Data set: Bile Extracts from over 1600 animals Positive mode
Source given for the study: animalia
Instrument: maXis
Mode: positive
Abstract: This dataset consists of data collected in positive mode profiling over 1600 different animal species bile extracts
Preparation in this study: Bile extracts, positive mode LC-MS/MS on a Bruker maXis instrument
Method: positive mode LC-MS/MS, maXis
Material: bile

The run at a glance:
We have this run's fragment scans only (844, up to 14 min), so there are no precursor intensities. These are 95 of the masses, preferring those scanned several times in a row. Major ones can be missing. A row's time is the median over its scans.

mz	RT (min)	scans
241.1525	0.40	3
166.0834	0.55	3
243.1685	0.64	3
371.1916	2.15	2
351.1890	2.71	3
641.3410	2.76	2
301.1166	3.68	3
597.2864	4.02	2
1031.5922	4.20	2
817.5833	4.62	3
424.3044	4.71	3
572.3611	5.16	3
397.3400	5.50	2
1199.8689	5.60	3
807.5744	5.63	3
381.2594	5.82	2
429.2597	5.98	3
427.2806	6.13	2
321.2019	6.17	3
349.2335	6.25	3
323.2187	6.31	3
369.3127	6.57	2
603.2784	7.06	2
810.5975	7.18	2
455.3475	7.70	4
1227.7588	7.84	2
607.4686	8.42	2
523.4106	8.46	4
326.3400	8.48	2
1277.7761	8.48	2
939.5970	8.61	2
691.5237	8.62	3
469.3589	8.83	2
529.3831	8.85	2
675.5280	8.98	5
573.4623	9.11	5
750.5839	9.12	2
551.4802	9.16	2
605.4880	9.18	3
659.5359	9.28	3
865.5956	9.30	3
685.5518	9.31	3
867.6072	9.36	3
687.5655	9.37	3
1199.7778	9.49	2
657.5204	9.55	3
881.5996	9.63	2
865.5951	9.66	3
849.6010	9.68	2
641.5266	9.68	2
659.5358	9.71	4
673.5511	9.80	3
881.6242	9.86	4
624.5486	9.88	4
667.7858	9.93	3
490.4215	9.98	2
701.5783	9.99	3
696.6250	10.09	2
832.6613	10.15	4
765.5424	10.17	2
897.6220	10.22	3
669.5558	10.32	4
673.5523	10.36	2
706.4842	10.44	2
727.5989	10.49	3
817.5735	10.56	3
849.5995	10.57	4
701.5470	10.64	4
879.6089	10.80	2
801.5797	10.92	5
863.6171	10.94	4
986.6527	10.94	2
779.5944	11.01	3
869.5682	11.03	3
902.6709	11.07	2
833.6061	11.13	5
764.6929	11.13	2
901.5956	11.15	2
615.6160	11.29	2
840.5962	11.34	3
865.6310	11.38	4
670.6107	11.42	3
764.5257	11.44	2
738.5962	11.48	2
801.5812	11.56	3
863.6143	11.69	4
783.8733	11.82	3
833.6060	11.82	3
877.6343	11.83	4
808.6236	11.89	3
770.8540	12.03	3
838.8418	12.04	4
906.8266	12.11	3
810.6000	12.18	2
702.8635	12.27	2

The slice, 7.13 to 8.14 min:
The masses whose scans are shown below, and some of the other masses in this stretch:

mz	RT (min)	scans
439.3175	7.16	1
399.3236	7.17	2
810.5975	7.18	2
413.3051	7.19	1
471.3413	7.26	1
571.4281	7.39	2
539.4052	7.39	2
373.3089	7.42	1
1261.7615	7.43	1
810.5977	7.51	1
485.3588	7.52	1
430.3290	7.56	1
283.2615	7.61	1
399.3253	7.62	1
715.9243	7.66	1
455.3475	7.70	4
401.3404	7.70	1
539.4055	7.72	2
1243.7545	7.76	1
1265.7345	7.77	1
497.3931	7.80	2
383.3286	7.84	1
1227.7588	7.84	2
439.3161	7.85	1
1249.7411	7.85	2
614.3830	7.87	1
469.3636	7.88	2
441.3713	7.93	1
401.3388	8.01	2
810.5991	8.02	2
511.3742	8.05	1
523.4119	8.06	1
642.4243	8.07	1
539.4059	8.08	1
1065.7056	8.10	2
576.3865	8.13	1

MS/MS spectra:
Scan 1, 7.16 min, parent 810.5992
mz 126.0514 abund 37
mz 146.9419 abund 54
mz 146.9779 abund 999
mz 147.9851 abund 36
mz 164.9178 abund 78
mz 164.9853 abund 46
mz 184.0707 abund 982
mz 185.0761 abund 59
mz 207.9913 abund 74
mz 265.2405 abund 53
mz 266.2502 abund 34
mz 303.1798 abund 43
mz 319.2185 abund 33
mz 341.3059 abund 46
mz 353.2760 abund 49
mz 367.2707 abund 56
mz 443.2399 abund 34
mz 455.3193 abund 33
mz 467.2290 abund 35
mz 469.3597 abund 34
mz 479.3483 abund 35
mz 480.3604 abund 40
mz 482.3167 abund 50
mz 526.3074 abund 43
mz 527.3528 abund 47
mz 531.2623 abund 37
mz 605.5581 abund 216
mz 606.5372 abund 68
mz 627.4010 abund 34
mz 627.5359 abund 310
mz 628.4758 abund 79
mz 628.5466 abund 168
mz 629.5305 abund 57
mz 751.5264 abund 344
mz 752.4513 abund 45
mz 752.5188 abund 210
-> Best ion formula, uncertain: C46H85NO8P+. Likely class: Glycerophospholipids.
Peak formulas, by exact mass: 752.5188 = C42H75NO8P+ (C4H10 lost); 751.5264 = C43H76O8P+ (C3H9N lost); 482.3167 = C23H49NO7P+; 353.2760 = C18H42O4P+; 184.0707 = C5H15NO4P+

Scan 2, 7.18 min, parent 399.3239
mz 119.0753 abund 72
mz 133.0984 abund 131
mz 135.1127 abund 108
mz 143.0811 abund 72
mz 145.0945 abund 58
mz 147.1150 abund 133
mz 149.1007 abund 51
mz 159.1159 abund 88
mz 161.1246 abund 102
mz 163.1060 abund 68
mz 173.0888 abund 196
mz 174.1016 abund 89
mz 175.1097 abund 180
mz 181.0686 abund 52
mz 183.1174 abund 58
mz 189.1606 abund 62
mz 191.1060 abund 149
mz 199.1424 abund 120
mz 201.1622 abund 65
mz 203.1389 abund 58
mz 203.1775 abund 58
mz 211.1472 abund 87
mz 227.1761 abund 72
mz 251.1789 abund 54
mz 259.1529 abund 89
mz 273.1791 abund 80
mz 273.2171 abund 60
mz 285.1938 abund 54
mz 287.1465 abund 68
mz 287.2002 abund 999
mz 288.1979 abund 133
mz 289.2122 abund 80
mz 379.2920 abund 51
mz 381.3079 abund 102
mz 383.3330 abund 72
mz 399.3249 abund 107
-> Best ion formula, uncertain: C27H43O2+.
Peak formulas, by exact mass: 399.3249 = C27H43O2+ precursor; 289.2122 = C19H29O2+; 287.2002 = C19H27O2+; 273.2171 = C19H29O+; 227.1761 = C17H23+; 211.1472 = C16H19+; 203.1775 = C15H23+; 201.1622 = C15H21+; 191.1060 = C12H15O2+; 189.1606 = C14H21+; 175.1097 = C12H15O+; 159.1159 = C12H15+; 147.1150 = C11H15+

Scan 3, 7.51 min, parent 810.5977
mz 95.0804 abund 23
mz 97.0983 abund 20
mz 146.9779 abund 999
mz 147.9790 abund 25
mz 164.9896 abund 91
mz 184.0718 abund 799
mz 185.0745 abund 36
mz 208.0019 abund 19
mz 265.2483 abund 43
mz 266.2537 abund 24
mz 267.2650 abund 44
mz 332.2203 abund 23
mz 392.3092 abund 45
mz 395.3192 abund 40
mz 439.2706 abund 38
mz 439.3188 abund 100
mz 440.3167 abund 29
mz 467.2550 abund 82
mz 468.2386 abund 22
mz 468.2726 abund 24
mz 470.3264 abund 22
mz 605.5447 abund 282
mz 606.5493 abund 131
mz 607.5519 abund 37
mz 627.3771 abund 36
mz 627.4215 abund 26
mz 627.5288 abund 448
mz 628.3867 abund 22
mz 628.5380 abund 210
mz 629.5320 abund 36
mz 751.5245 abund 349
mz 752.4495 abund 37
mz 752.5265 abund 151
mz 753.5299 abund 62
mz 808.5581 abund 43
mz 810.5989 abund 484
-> Composition C44H86NNaO8P+; not identified further. This scan alone may not settle the call.
Peak formulas, by exact mass: 810.5989 = C44H86NNaO8P+ precursor; 751.5245 = C41H77NaO8P+ (C3H9N lost); 439.3188 = C29H43O3+; 267.2650 = C18H35O+; 164.9896 = C2H7NaO5P+

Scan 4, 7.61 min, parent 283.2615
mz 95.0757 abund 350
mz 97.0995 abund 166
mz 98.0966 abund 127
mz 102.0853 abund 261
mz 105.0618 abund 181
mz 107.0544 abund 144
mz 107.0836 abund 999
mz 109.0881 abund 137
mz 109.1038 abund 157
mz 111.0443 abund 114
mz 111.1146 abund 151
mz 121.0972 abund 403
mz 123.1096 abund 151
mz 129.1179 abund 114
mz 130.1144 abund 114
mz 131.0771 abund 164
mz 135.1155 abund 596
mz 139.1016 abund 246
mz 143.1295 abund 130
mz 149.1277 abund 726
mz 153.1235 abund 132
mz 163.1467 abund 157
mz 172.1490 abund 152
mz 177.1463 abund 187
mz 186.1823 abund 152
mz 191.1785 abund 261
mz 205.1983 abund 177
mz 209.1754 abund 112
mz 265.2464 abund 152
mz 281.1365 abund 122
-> Best ion formula, uncertain: C18H35O2+. Much of the strong signal is not assigned to this ion.

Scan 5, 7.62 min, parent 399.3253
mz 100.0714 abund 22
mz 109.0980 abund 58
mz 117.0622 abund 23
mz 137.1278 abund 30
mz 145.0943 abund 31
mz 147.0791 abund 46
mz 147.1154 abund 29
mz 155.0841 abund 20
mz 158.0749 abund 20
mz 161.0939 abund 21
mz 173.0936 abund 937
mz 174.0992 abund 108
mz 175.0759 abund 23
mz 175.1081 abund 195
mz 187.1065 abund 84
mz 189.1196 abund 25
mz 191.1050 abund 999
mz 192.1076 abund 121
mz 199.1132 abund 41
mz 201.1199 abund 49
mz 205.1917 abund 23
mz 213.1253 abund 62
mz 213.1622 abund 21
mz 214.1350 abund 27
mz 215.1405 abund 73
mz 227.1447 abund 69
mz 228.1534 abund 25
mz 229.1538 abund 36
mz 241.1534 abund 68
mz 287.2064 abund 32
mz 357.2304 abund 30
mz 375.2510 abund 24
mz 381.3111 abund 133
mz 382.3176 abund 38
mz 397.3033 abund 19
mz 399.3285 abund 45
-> Best ion formula, uncertain: C27H43O2+. The call may need more than this one scan.
Peak formulas, by exact mass: 381.3111 = C27H41O+ (H2O lost); 215.1405 = C15H19O+; 213.1253 = C15H17O+; 191.1050 = C12H15O2+; 173.0936 = C12H13O+; 147.0791 = C10H11O+

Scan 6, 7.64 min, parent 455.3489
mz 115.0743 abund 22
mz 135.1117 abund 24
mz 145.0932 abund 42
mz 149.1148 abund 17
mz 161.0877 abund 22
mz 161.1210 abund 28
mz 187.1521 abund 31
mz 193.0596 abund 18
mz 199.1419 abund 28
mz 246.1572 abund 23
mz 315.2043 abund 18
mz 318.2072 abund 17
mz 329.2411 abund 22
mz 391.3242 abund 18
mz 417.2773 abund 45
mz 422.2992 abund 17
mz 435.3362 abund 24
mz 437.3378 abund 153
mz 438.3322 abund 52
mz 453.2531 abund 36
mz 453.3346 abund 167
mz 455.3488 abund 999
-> Best ion formula, uncertain: C30H47O3+.

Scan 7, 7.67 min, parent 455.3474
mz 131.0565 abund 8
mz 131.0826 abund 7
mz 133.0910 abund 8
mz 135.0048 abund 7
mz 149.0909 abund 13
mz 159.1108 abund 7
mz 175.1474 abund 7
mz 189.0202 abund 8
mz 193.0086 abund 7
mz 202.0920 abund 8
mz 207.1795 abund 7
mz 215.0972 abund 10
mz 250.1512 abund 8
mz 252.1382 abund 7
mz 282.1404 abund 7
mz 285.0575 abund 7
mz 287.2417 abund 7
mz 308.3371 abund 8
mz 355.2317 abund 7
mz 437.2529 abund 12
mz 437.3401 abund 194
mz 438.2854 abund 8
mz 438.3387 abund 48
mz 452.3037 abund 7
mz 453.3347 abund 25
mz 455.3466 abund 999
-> Best ion formula, uncertain: C30H47O3+. The call may need more than this one scan.
Peak formulas, by exact mass: 455.3466 = C30H47O3+ precursor; 437.3401 = C30H45O2+ (H2O lost)

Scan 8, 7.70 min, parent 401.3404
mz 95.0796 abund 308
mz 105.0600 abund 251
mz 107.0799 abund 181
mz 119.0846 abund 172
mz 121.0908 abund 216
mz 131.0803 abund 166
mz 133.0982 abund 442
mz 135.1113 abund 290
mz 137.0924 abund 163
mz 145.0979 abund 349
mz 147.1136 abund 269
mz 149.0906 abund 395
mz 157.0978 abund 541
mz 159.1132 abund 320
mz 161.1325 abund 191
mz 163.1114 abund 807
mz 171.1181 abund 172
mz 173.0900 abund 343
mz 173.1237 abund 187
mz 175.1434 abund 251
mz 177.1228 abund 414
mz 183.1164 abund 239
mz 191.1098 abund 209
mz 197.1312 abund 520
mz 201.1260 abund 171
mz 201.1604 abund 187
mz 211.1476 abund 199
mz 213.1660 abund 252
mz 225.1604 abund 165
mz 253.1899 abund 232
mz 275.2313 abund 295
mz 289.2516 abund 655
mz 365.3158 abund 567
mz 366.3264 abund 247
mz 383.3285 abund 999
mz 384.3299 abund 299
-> Composition C27H45O2+; not identified further. Much of the strong signal is not assigned to this ion.

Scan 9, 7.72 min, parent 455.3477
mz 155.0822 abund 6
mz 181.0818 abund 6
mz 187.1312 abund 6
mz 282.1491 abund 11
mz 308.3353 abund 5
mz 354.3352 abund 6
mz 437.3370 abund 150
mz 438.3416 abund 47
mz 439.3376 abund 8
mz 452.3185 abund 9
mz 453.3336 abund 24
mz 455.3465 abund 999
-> Best ion formula, uncertain: C30H47O3+. The call may need more than this one scan.
Peak formulas, by exact mass: 455.3465 = C30H47O3+ precursor; 437.3370 = C30H45O2+ (H2O lost); 187.1312 = C10H19O3+

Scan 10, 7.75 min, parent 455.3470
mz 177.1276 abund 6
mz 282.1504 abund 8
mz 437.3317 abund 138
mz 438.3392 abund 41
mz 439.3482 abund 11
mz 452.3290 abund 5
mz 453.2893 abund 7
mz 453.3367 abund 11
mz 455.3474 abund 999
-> Neutral losses: H2O to 437.3317. Formula candidates: C25H47N2O5+, score 0.22.

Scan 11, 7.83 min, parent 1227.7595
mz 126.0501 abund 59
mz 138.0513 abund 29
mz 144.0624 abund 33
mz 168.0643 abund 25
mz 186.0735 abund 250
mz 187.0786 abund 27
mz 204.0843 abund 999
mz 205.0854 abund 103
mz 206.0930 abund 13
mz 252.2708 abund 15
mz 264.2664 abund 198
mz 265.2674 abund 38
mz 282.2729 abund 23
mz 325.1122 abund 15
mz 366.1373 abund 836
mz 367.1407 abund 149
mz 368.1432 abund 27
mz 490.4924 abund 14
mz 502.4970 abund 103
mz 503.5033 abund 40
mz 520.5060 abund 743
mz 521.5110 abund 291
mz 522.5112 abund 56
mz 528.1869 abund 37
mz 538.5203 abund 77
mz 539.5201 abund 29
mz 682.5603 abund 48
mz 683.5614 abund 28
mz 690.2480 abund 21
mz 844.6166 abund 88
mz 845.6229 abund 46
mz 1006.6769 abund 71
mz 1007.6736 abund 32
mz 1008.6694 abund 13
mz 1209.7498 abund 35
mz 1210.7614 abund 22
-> [M+H]+ of C60H110N2O23; a weak lead is CCCCCCCCCCCCCC=CC(O)C(COC1OC(CO)C(OC2OC(COC3OC(CO)C(O)C(O)C3NC(C)=O)C(O)C(OC3OC(CO)C(O)C(O)C3O)C2O)C(O)C1O)NC(=O)CCCCCCCCCCCCCCC or something close to it. Likely class: Sphingolipids.
Peak formulas, by exact mass: 1006.6769 = C49H100NO19+; 502.4970 = C34H64NO+; 366.1373 = C14H24NO10+; 264.2664 = C18H34N+; 204.0843 = C8H14NO5+; 186.0735 = C8H12NO4+

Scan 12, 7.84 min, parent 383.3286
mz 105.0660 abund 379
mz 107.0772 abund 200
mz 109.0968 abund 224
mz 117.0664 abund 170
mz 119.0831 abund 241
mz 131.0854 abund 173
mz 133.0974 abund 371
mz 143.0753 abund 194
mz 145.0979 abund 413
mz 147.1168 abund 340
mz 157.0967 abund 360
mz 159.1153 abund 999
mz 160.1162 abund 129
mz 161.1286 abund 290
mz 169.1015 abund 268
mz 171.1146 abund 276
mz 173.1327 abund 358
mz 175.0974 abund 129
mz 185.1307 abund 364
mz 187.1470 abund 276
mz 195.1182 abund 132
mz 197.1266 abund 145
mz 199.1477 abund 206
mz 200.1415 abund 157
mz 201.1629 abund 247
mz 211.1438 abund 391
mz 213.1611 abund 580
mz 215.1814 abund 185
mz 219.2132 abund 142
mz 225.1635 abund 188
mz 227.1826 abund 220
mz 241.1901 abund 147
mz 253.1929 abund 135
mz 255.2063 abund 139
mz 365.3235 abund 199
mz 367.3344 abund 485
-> Composition C27H43O+; not identified further.

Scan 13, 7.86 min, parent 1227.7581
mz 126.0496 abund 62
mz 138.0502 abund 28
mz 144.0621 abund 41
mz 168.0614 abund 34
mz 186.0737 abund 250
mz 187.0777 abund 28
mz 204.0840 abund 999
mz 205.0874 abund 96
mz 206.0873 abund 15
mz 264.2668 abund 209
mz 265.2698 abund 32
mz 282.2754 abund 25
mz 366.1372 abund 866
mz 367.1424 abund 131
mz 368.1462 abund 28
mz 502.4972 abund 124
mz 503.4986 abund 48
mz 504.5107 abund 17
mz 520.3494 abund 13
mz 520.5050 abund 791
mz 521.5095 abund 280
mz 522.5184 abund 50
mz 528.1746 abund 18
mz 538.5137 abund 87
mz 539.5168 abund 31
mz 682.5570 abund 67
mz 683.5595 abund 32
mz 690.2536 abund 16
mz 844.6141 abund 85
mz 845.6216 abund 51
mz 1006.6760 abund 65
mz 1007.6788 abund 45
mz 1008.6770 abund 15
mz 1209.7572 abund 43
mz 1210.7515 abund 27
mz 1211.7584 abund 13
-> [M+H]+ of C60H110N2O23; a weak lead is CCCCCCCCCCCCCC=CC(O)C(COC1OC(CO)C(OC2OC(COC3OC(CO)C(O)C(O)C3NC(C)=O)C(O)C(OC3OC(CO)C(O)C(O)C3O)C2O)C(O)C1O)NC(=O)CCCCCCCCCCCCCCC or something close to it. Likely class: Sphingolipids.
Peak formulas, by exact mass: 1006.6760 = C49H100NO19+; 502.4972 = C34H64NO+; 366.1372 = C14H24NO10+; 264.2668 = C18H34N+; 204.0840 = C8H14NO5+; 186.0737 = C8H12NO4+

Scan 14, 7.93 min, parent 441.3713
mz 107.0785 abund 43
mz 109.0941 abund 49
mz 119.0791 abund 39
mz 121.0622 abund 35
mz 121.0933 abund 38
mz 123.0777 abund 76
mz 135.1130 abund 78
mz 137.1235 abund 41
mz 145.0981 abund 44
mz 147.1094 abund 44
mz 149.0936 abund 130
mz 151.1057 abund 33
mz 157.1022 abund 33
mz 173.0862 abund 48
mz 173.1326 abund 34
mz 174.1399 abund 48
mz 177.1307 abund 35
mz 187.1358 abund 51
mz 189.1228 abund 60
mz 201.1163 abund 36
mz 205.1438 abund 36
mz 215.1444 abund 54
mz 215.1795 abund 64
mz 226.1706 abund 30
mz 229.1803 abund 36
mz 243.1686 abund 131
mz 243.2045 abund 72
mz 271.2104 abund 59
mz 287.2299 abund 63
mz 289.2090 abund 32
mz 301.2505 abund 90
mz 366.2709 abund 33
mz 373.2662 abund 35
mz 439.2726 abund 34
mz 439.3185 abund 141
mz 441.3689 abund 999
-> Best ion formula, uncertain: C30H49O2+. This scan alone may not settle the call.

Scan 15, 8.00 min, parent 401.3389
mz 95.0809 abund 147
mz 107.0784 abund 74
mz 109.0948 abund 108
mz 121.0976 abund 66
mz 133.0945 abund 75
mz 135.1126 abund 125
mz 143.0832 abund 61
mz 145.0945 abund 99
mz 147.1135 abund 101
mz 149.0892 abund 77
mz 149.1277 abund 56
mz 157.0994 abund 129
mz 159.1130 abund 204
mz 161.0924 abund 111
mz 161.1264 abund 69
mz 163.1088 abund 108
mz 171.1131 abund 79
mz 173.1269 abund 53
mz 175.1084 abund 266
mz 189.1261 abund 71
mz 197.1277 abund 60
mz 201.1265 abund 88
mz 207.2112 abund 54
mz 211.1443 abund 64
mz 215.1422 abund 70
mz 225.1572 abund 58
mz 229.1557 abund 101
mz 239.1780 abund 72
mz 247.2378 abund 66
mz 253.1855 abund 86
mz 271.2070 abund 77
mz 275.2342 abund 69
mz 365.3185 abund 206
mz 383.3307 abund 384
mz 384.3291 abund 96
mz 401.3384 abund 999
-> Composition C27H45O2+; not identified further.

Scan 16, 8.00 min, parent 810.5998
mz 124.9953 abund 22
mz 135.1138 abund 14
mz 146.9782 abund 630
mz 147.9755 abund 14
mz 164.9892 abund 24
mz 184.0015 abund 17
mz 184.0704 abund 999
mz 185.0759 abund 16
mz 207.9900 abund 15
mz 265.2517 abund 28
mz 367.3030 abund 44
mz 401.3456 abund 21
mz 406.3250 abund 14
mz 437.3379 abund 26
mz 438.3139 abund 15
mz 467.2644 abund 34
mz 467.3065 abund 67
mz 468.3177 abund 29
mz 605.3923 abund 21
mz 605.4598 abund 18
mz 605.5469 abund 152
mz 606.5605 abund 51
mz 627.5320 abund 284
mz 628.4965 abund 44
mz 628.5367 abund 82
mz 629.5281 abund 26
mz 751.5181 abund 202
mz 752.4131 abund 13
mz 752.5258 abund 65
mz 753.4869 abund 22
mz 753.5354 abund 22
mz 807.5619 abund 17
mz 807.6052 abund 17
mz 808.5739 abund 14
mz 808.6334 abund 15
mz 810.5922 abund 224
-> Composition C44H86NNaO8P+; not identified further. This scan alone may not settle the call.
Peak formulas, by exact mass: 810.5922 = C44H86NNaO8P+ precursor; 751.5181 = C41H77NaO8P+ (C3H9N lost); 606.5605 = C42H72NO+; 467.3065 = C23H48O7P+

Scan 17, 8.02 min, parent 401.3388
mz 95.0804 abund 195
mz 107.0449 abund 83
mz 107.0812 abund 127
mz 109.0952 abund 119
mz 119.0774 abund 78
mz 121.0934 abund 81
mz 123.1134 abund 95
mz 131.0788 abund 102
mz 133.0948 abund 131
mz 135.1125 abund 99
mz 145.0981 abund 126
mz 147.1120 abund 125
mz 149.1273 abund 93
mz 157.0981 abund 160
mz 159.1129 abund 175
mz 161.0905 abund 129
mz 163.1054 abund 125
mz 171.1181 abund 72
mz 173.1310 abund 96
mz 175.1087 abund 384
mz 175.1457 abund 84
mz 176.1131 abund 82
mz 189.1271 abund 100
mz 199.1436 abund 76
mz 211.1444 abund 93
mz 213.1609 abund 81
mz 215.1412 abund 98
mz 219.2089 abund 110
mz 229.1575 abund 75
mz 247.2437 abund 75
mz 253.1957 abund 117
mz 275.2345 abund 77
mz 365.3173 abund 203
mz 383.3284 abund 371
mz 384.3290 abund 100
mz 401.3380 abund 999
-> Composition C27H45O2+; not identified further.

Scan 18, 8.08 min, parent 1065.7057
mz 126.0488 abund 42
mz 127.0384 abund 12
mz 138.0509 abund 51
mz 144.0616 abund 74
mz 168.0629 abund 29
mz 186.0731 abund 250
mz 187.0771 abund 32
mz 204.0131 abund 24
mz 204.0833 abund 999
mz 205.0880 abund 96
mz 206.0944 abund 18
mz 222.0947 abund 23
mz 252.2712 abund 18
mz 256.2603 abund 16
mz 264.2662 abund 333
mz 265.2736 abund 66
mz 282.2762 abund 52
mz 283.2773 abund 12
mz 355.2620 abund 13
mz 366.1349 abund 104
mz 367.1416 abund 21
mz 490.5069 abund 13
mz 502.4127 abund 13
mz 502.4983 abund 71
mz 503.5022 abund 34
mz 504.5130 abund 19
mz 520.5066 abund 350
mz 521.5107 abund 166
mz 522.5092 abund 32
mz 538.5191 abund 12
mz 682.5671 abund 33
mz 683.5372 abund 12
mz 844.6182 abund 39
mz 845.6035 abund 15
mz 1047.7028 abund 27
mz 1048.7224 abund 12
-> [M+H]+ of C54H100N2O18; a weak lead is CCCCCCCCCCCCCC=CC(O)C(COC1OC(CO)C(OC2OC(CO)C(O)C(OC3OC(CO)C(O)C(O)C3NC(C)=O)C2O)C(O)C1O)NC(=O)CCCCCCCCCCCCCCC or something close to it. Likely class: Sphingolipids.
Peak formulas, by exact mass: 366.1349 = C14H24NO10+; 282.2762 = C18H36NO+; 264.2662 = C18H34N+; 204.0833 = C8H14NO5+; 186.0731 = C8H12NO4+
Ranked candidates for C54H100N2O18 [M+H]+: CCCCCCCCCCCCCC=CC(O)C(COC1OC(CO)C(OC2OC(CO)C(O)C(OC3OC(CO)C(O)C(O)C3NC(C)=O)C2O)C(O)C1O)NC(=O)CCCCCCCCCCCCCCC: 18%; GA2 d18:1/16:0, CCCCCCCCCCCCCC=CC(O)C(COC1OC(CO)C(OC2OC(CO)C(OC3OC(CO)C(O)C(O)C3NC(C)=O)C(O)C2O)C(O)C1O)NC(=O)CCCCCCCCCCCCCCC: 17%; something else: 65%

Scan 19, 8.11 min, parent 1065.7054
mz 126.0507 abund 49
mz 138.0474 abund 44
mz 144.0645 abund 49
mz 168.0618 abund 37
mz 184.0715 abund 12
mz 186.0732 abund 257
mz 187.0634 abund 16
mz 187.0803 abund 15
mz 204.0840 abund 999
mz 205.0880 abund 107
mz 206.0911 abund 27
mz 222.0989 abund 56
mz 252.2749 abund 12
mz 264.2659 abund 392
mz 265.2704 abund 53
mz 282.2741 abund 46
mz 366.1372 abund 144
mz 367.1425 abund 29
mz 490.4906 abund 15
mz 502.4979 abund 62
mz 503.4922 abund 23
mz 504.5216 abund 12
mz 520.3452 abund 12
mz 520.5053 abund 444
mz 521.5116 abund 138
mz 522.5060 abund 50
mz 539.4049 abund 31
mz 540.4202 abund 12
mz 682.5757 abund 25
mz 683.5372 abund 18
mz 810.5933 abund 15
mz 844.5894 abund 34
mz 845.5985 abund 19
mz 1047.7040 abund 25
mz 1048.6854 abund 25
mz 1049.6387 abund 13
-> [M+H]+ of C54H100N2O18; a weak lead is CCCCCCCCCCCCCC=CC(O)C(COC1OC(CO)C(OC2OC(CO)C(O)C(OC3OC(CO)C(O)C(O)C3NC(C)=O)C2O)C(O)C1O)NC(=O)CCCCCCCCCCCCCCC or something close to it. Likely class: Sphingolipids.
Peak formulas, by exact mass: 502.4979 = C34H64NO+; 366.1372 = C14H24NO10+; 264.2659 = C18H34N+; 204.0840 = C8H14NO5+; 186.0732 = C8H12NO4+; 144.0645 = C6H10NO3+
Ranked candidates for C54H100N2O18 [M+H]+: CCCCCCCCCCCCCC=CC(O)C(COC1OC(CO)C(OC2OC(CO)C(O)C(OC3OC(CO)C(O)C(O)C3NC(C)=O)C2O)C(O)C1O)NC(=O)CCCCCCCCCCCCCCC: 18%; GA2 d18:1/16:0, CCCCCCCCCCCCCC=CC(O)C(COC1OC(CO)C(OC2OC(CO)C(OC3OC(CO)C(O)C(O)C3NC(C)=O)C(O)C2O)C(O)C1O)NC(=O)CCCCCCCCCCCCCCC: 17%; something else: 65%

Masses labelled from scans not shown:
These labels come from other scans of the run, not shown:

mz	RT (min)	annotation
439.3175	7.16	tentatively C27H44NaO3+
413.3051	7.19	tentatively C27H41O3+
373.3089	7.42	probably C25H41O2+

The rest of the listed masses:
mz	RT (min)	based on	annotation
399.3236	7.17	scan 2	tentatively C27H43O2+
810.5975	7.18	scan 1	tentatively C46H85NO8P+
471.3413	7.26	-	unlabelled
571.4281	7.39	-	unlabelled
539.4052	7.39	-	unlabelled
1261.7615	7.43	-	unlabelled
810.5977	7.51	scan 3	probably C44H86NNaO8P+
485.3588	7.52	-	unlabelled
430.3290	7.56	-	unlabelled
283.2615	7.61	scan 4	tentatively C18H35O2+ (the spectrum may be mixed)
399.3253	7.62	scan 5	tentatively C27H43O2+
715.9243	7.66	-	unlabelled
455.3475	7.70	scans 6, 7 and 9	tentatively C30H47O3+
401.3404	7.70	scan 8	probably C27H45O2+ (the spectrum may be mixed)
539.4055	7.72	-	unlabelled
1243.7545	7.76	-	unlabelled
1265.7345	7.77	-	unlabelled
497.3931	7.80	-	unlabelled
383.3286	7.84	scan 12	probably C27H43O+
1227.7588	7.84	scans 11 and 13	tentatively CCCCCCCCCCCCCC=CC(O)C(COC1OC(CO)C(OC2OC(COC3OC(CO)C(O)C(O)C3NC(C)=O)C(O)C(OC3OC(CO)C(O)C(O)C3O)C2O)C(O)C1O)NC(=O)CCCCCCCCCCCCCCC or an isomer, C60H110N2O23 [M+H]+
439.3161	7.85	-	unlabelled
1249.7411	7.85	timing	probably [M+Na]+ of the molecule that gives 1227.7588 (C60H110N2O23)
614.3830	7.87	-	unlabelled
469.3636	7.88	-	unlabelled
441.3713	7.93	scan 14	tentatively C30H49O2+
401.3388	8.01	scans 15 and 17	probably C27H45O2+
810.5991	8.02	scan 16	probably C44H86NNaO8P+
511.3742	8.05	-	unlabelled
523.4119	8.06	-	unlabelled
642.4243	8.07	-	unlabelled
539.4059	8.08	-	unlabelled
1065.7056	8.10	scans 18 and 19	tentatively CCCCCCCCCCCCCC=CC(O)C(COC1OC(CO)C(OC2OC(CO)C(O)C(OC3OC(CO)C(O)C(O)C3NC(C)=O)C2O)C(O)C1O)NC(=O)CCCCCCCCCCCCCCC or an isomer, C54H100N2O18 [M+H]+
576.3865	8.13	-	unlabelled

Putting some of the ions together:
- At 7.84 min, 2 masses probably come from one molecule, tentatively CCCCCCCCCCCCCC=CC(O)C(COC1OC(CO)C(OC2OC(COC3OC(CO)C(O)C(O)C3NC(C)=O)C(O)C(OC3OC(CO)C(O)C(O)C3O)C2O)C(O)C1O)NC(=O)CCCCCCCCCCCCCCC or an isomer (C60H110N2O23): 1227.7588 [M+H]+ and 1249.7411 [M+Na]+.